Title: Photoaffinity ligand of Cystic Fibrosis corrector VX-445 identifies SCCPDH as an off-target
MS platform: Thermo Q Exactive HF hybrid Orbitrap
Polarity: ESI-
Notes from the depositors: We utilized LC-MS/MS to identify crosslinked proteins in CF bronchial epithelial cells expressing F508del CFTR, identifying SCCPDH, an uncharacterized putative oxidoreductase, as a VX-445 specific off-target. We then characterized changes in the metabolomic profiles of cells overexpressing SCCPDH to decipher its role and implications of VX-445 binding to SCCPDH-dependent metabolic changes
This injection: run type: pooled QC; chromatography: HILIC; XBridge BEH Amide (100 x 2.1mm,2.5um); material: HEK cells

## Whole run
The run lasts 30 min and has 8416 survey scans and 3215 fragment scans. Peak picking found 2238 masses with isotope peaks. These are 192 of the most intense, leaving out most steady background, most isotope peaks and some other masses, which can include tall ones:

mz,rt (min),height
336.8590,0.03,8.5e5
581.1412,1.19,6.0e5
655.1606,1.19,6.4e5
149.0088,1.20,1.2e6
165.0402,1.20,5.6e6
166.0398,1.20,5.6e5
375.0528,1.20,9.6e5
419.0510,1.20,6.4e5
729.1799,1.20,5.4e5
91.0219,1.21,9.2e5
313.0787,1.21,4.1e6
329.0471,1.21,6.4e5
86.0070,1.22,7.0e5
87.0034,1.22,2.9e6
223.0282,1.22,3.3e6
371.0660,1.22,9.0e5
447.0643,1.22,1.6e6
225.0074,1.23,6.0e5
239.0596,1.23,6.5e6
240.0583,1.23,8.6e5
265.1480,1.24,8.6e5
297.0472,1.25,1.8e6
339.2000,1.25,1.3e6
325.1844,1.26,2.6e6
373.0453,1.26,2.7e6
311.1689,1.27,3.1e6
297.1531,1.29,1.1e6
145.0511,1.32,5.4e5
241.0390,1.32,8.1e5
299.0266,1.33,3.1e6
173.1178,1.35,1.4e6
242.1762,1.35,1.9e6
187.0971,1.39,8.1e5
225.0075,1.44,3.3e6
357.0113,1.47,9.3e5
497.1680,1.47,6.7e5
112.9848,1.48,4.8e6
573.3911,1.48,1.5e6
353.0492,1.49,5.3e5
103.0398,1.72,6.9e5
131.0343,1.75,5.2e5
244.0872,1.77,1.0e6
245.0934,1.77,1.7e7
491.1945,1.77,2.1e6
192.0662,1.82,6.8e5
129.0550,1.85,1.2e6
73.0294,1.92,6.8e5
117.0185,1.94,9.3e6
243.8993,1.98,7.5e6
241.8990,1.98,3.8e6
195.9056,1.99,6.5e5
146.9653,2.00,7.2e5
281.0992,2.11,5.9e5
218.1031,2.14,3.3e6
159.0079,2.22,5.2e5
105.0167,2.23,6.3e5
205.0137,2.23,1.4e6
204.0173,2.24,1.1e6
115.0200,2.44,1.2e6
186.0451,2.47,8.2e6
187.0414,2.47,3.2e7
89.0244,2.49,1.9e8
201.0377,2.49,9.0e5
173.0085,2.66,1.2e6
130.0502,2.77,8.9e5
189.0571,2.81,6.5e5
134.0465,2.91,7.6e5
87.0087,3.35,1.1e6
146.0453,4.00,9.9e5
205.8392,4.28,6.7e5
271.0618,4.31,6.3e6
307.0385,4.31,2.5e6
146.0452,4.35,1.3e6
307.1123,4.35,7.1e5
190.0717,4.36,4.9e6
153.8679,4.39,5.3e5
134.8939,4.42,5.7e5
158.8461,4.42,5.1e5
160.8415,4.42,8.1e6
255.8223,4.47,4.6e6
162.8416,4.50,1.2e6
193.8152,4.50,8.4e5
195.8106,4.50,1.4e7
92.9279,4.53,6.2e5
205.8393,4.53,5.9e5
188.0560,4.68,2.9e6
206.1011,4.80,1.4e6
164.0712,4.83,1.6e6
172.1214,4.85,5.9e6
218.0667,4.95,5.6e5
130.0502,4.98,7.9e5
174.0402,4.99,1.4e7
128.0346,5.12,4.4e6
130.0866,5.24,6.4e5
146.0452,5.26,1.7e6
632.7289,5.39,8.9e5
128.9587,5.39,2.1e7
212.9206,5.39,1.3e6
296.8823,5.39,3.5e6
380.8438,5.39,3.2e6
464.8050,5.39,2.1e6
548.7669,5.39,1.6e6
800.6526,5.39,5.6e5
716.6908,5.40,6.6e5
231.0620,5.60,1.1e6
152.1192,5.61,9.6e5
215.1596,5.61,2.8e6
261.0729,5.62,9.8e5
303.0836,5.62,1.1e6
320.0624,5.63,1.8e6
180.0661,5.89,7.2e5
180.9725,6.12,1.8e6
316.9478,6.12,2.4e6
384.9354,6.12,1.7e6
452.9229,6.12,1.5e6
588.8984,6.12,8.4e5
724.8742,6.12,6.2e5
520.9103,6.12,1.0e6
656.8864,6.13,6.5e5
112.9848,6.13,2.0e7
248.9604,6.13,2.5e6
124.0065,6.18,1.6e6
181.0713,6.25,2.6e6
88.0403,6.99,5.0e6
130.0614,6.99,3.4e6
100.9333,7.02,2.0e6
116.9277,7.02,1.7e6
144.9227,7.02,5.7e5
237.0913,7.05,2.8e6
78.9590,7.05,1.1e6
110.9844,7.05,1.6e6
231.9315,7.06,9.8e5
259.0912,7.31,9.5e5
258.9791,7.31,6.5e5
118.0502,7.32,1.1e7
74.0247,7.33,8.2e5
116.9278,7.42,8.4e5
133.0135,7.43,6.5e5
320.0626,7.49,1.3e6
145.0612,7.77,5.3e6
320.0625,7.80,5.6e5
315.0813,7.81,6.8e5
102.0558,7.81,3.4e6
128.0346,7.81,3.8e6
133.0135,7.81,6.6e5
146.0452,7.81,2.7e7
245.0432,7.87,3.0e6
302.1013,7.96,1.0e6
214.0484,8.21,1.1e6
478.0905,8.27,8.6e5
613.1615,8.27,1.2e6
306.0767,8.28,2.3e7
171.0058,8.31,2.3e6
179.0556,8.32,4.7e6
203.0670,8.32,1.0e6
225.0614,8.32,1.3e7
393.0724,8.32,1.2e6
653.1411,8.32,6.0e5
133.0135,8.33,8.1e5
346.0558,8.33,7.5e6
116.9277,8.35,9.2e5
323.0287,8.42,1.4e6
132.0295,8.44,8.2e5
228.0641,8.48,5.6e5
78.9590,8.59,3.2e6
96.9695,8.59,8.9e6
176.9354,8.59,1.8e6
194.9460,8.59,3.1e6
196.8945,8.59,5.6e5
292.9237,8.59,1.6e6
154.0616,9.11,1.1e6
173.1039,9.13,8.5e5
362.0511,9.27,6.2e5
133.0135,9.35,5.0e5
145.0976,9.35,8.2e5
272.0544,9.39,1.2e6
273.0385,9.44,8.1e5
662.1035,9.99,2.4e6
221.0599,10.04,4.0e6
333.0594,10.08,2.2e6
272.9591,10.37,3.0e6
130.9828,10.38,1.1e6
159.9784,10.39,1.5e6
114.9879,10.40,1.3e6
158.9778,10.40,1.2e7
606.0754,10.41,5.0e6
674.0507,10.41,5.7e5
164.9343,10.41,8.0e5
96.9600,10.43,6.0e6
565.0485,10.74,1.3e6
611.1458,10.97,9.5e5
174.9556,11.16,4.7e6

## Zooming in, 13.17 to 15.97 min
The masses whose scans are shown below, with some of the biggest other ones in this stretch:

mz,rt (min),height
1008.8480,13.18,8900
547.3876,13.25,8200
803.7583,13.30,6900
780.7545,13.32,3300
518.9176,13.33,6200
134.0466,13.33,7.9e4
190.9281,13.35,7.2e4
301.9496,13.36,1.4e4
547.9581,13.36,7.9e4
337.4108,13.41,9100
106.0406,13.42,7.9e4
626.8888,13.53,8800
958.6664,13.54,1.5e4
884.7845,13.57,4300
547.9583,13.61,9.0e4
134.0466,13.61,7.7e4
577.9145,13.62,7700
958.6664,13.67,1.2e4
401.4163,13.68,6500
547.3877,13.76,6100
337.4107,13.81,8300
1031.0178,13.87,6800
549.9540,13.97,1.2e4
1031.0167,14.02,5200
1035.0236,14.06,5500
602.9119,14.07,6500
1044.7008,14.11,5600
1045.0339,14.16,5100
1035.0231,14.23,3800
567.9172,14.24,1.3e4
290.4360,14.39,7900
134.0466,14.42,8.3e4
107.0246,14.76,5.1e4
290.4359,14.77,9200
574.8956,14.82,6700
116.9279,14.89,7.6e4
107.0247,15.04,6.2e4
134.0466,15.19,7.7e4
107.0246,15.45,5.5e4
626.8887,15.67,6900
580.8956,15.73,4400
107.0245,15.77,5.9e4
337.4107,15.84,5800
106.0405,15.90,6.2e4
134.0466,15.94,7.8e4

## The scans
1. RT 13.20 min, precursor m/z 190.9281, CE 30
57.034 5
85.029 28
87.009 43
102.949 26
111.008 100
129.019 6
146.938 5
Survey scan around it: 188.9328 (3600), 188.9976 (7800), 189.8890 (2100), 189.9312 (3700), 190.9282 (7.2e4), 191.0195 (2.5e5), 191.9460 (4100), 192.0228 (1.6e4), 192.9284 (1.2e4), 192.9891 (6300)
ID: Likely inorganic or metal-containing ion. A better scan would help confirm this. The spectrum may be mixed.

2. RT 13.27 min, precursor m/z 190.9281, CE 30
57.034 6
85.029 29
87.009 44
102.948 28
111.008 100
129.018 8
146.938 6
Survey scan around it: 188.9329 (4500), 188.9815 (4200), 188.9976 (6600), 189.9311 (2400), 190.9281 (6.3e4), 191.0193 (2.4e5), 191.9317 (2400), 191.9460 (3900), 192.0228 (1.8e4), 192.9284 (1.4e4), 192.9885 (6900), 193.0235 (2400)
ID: Likely inorganic or metal-containing ion. A better scan would help confirm this. The spectrum may be mixed.

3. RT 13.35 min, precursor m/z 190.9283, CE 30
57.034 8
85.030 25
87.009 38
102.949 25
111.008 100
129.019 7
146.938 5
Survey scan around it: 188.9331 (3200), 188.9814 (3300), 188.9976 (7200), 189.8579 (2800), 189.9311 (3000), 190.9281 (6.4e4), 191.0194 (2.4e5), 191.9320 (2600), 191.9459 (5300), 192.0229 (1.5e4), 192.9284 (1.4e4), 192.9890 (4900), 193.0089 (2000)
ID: Likely inorganic or metal-containing ion. A better scan would help confirm this. The spectrum may be mixed.

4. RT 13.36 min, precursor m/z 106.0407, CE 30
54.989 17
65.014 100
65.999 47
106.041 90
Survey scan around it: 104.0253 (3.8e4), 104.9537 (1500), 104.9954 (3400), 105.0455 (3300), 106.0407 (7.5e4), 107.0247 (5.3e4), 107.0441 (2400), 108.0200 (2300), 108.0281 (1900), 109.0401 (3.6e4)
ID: Tentative composition C5H4N3-.
Peak formulas, by exact mass: 106.041 C5H4N3- precursor; 65.014 C3HN2- (loss of C2H3N)

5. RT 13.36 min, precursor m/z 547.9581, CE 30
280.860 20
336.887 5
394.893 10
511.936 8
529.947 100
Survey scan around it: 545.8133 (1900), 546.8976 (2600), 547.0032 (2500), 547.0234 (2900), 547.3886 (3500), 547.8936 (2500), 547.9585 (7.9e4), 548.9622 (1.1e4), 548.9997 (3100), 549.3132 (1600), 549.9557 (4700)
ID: Likely inorganic or metal-containing ion.

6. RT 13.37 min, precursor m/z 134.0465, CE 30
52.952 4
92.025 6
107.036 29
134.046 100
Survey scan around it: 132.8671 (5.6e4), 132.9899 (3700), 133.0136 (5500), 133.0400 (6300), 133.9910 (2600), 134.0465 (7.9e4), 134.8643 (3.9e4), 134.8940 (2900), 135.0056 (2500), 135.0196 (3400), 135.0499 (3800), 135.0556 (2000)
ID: [M-H]- of C5H5N5; a weak lead is Adenine, Nc1nc[nH]c2ncnc1-2 or something close to it.
Ranked candidates for C5H5N5 [M-H]-: Adenine, Nc1nc[nH]c2ncnc1-2 (48%); 1H-Pyrazolo[3,4-d]pyrimidin-4-amine, Nc1ncnc2[nH]ncc12 (13%); something else (39%)
Peak formulas, by exact mass: 134.046 C5H4N5- precursor; 107.036 C4H3N4- (loss of HCN); 92.025 C4H2N3- (loss of CH2N2)

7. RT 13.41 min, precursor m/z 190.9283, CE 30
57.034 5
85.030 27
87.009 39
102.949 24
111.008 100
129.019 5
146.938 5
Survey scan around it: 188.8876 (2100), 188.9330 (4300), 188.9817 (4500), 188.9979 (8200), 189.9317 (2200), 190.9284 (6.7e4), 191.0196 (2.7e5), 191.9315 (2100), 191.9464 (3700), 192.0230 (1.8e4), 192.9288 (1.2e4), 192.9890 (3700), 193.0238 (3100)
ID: Likely inorganic or metal-containing ion. A better scan would help confirm this. The spectrum may be mixed.

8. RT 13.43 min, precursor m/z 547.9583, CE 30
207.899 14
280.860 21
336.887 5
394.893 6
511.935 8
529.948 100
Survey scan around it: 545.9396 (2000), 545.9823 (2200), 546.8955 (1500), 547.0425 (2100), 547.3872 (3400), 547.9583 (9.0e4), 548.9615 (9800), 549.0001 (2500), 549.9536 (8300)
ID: Likely inorganic or metal-containing ion.

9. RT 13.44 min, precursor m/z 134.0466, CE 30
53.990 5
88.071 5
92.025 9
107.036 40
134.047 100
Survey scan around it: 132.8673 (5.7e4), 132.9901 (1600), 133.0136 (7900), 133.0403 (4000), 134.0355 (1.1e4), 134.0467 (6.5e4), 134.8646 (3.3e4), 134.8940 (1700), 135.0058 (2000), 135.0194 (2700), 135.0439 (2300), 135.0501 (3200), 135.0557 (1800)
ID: Tentatively Adenine, Nc1nc[nH]c2ncnc1-2 (C5H5N5, [M-H]-). A better scan would help confirm this.
Ranked candidates for C5H5N5 [M-H]-: Adenine, Nc1nc[nH]c2ncnc1-2 (54%); 1H-Pyrazolo[3,4-d]pyrimidin-4-amine, Nc1ncnc2[nH]ncc12 (9%); something else (37%)
Peak formulas, by exact mass: 134.047 C5H4N5- precursor; 107.036 C4H3N4- (loss of HCN); 92.025 C4H2N3- (loss of CH2N2)

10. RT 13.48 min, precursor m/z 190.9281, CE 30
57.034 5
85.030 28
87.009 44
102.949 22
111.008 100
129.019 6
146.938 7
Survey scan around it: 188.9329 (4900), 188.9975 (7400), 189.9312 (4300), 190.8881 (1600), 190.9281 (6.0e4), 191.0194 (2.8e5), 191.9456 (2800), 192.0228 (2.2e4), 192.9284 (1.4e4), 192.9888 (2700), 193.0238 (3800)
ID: Likely inorganic or metal-containing ion. A better scan would help confirm this. The spectrum may be mixed.

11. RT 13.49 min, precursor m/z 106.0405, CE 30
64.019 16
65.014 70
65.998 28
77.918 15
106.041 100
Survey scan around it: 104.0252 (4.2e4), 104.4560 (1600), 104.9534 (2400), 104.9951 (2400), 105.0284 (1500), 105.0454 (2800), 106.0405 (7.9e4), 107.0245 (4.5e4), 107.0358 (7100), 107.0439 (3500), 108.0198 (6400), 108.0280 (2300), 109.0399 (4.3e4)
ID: Likely formula C5H5N3 ([M-H]-, ion C5H4N3-).
Peak formulas, by exact mass: 106.041 C5H4N3- precursor; 65.014 C3HN2- (loss of C2H3N); 64.019 C4H2N- (loss of CH2N2)

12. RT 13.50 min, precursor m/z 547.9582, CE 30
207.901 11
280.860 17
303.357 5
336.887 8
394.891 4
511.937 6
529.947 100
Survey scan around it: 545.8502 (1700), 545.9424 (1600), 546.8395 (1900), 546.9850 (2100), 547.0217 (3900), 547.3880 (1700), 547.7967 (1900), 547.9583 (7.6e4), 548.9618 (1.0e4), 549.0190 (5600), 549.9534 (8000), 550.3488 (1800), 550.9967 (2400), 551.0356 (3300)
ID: Likely inorganic or metal-containing ion.

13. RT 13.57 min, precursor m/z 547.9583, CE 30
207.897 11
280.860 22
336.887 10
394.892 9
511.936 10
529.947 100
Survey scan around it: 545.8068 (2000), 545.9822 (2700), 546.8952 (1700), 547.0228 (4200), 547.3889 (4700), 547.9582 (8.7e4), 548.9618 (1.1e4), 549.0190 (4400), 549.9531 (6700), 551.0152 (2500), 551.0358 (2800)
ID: Likely inorganic or metal-containing ion.

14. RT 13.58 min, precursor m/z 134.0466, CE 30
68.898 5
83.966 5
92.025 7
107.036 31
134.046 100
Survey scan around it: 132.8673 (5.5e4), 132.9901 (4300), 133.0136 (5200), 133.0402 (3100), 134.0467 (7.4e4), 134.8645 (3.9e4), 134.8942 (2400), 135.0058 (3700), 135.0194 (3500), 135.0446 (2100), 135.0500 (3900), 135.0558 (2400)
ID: Likely Adenine, Nc1nc[nH]c2ncnc1-2 (C5H5N5, [M-H]-).
Ranked candidates for C5H5N5 [M-H]-: Adenine, Nc1nc[nH]c2ncnc1-2 (72%); 1H-Pyrazolo[3,4-d]pyrimidin-4-amine, Nc1ncnc2[nH]ncc12 (4%); 4-amino-1H-imidazole-5-carboximidoyl isocyanide, [C-]#[N+]C(=N)c1[nH]cnc1N (3%); something else (21%)
Peak formulas, by exact mass: 134.046 C5H4N5- precursor; 107.036 C4H3N4- (loss of HCN); 92.025 C4H2N3- (loss of CH2N2)

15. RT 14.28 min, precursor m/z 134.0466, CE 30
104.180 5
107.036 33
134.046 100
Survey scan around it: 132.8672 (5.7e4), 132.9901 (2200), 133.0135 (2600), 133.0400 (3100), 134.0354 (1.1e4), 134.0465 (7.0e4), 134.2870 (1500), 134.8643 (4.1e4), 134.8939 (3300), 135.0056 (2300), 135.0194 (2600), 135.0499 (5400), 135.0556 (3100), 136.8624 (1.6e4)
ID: Likely formula C5H5N5 ([M-H]-, ion C5H4N5-). A better scan would help confirm this.
Ranked candidates for C5H5N5 [M-H]-: Adenine, Nc1nc[nH]c2ncnc1-2 (39%); 1H-Pyrazolo[3,4-d]pyrimidin-4-amine, Nc1ncnc2[nH]ncc12 (11%); something else (50%)
Peak formulas, by exact mass: 134.046 C5H4N5- precursor; 107.036 C4H3N4- (loss of HCN)

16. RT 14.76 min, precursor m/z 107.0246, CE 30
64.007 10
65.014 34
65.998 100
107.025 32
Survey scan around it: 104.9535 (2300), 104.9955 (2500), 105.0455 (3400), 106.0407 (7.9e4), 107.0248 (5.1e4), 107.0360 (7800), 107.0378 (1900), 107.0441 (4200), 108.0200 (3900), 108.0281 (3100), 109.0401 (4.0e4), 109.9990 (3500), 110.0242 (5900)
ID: Likely formula C5H4N2O ([M-H]-, ion C5H3N2O-).
Ranked candidates for C5H4N2O [M-H]-: 2-(1-hydroxyethylidene)propanedinitrile, CC(O)=C(C#N)C#N (5%); 5-Methylisoxazole-3-carbonitrile, Cc1cc(C#N)no1 (4%); 5-methyl-1,2-oxazole-4-carbonitrile, Cc1oncc1C#N (4%); 3-oxopentanedinitrile, N#CCC(=O)CC#N (3%); something else (84%)
Peak formulas, by exact mass: 107.025 C5H3N2O- precursor; 65.998 C3NO- (loss of C2H3N); 65.014 C3HN2- (loss of C2H2O)

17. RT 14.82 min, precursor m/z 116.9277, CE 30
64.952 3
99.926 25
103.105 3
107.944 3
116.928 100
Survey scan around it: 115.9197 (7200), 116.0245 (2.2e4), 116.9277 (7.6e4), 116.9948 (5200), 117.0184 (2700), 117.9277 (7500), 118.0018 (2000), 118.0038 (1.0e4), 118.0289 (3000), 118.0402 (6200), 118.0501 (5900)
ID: Likely inorganic or metal-containing ion.

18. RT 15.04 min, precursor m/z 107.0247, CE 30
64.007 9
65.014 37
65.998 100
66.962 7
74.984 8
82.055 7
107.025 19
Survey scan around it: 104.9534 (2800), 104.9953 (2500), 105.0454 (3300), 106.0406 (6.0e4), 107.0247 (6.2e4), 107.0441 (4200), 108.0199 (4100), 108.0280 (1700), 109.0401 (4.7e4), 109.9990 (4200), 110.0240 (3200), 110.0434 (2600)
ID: Likely formula C5H4N2O ([M-H]-, ion C5H3N2O-).
Ranked candidates for C5H4N2O [M-H]-: 2-(1-hydroxyethylidene)propanedinitrile, CC(O)=C(C#N)C#N (5%); 5-Methylisoxazole-3-carbonitrile, Cc1cc(C#N)no1 (4%); 5-methyl-1,2-oxazole-4-carbonitrile, Cc1oncc1C#N (4%); 3-oxopentanedinitrile, N#CCC(=O)CC#N (3%); something else (84%)
Peak formulas, by exact mass: 107.025 C5H3N2O- precursor; 65.998 C3NO- (loss of C2H3N); 65.014 C3HN2- (loss of C2H2O)

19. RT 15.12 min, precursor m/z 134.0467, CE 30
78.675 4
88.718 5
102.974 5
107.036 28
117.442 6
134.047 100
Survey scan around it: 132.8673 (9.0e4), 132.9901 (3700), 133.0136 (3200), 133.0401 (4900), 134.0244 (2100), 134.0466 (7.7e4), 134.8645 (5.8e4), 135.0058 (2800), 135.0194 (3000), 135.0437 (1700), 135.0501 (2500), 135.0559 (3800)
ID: Tentatively Adenine, Nc1nc[nH]c2ncnc1-2 (C5H5N5, [M-H]-).
Ranked candidates for C5H5N5 [M-H]-: Adenine, Nc1nc[nH]c2ncnc1-2 (67%); 1,6-dihydroimidazo[4,5-e][1,2,4]triazepine, C1=NNC=Nc2nc[nH]c21 (6%); 2-Aminopurine, Nc1ncc2[nH]cnc2n1 (5%); something else (22%)
Peak formulas, by exact mass: 134.047 C5H4N5- precursor; 107.036 C4H3N4- (loss of HCN)

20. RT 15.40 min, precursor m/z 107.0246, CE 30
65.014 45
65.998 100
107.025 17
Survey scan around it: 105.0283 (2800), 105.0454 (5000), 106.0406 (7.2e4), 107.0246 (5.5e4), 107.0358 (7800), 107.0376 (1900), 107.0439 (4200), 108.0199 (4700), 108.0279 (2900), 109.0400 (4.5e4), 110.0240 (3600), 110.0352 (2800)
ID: Likely formula C5H4N2O ([M-H]-, ion C5H3N2O-).
Ranked candidates for C5H4N2O [M-H]-: 3-oxopentanedinitrile, N#CCC(=O)CC#N (29%); something else (71%)
Peak formulas, by exact mass: 107.025 C5H3N2O- precursor; 65.998 C3NO- (loss of C2H3N); 65.014 C3HN2- (loss of C2H2O)

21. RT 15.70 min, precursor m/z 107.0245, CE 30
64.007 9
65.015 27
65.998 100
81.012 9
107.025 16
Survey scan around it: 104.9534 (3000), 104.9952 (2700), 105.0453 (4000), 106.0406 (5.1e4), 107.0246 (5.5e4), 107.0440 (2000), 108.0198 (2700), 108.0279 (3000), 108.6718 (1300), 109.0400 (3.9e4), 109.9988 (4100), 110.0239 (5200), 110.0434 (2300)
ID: Likely formula C5H4N2O ([M-H]-, ion C5H3N2O-).
Ranked candidates for C5H4N2O [M-H]-: 2-(1-hydroxyethylidene)propanedinitrile, CC(O)=C(C#N)C#N (5%); 5-Methylisoxazole-3-carbonitrile, Cc1cc(C#N)no1 (4%); 5-methyl-1,2-oxazole-4-carbonitrile, Cc1oncc1C#N (4%); 3-oxopentanedinitrile, N#CCC(=O)CC#N (3%); something else (84%)
Peak formulas, by exact mass: 107.025 C5H3N2O- precursor; 65.998 C3NO- (loss of C2H3N); 65.015 C3HN2- (loss of C2H2O)

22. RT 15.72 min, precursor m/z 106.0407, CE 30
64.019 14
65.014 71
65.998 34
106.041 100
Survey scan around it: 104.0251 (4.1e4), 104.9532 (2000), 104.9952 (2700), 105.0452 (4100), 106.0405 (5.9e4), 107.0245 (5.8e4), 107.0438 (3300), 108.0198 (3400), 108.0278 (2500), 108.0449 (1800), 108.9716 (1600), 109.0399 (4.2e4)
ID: Likely formula C5H5N3 ([M-H]-, ion C5H4N3-).
Peak formulas, by exact mass: 106.041 C5H4N3- precursor; 65.014 C3HN2- (loss of C2H3N); 64.019 C4H2N- (loss of CH2N2)

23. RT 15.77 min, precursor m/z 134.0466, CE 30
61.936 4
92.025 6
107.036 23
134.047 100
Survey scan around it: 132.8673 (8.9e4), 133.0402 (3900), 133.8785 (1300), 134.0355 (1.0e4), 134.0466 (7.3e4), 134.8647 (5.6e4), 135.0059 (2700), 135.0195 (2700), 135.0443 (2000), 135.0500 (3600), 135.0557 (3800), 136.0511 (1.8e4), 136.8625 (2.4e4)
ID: Likely formula C5H5N5 ([M-H]-, ion C5H4N5-).
Ranked candidates for C5H5N5 [M-H]-: Adenine, Nc1nc[nH]c2ncnc1-2 (30%); 1H-Pyrazolo[3,4-d]pyrimidin-4-amine, Nc1ncnc2[nH]ncc12 (5%); something else (65%)
Peak formulas, by exact mass: 134.047 C5H4N5- precursor; 107.036 C4H3N4- (loss of HCN); 92.025 C4H2N3- (loss of CH2N2)

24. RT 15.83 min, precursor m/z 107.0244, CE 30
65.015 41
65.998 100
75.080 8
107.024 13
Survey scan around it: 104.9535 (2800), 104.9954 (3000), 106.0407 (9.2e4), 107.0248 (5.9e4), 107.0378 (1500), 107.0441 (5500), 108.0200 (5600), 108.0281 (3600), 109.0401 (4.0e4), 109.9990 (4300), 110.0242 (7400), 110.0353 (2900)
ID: Likely formula C5H4N2O ([M-H]-, ion C5H3N2O-).
Peak formulas, by exact mass: 107.024 C5H3N2O- precursor; 65.998 C3NO- (loss of C2H3N); 65.015 C3HN2- (loss of C2H2O)

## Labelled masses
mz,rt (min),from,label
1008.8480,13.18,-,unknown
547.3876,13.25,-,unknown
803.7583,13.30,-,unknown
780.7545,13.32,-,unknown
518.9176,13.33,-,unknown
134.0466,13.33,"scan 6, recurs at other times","tentatively Adenine or an isomer, C5H5N5 [M-H]- (perhaps background, or a peak's tail)"
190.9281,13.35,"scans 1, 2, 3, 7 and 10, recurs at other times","probably an inorganic or metal-containing ion (perhaps background, or a peak's tail)"
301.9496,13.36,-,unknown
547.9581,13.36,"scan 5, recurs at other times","probably an inorganic or metal-containing ion (perhaps background, or a peak's tail)"
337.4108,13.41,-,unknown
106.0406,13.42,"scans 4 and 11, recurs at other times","probably C5H5N3 [M-H]- (perhaps background, or a peak's tail)"
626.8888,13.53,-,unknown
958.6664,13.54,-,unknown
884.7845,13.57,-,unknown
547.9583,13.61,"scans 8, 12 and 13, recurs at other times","probably an inorganic or metal-containing ion (perhaps background, or a peak's tail)"
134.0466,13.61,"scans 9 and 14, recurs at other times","likely Adenine, C5H5N5 [M-H]- (perhaps background, or a peak's tail)"
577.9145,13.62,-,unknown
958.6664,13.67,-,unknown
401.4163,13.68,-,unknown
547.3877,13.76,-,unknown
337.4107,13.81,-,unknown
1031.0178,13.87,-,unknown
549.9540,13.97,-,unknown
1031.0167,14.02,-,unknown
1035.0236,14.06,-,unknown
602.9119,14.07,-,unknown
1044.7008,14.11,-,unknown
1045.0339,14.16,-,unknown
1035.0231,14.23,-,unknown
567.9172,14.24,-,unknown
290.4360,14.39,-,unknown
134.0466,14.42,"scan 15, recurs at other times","probably C5H5N5 [M-H]- (perhaps background, or a peak's tail)"
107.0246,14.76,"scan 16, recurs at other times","probably C5H4N2O [M-H]- (perhaps background, or a peak's tail)"
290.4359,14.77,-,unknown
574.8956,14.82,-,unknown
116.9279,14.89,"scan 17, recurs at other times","probably an inorganic or metal-containing ion (perhaps background, or a peak's tail)"
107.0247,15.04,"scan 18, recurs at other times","probably C5H4N2O [M-H]- (perhaps background, or a peak's tail)"
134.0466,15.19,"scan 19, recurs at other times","tentatively Adenine, C5H5N5 [M-H]- (perhaps background, or a peak's tail)"
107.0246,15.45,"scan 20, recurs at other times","probably C5H4N2O [M-H]- (perhaps background, or a peak's tail)"
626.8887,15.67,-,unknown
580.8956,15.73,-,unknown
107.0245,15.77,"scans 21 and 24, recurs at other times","probably C5H4N2O [M-H]- (perhaps background, or a peak's tail)"
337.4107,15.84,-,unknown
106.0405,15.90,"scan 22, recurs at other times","probably C5H5N3 [M-H]- (perhaps background, or a peak's tail)"
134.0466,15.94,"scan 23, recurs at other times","probably C5H5N5 [M-H]- (perhaps background, or a peak's tail)"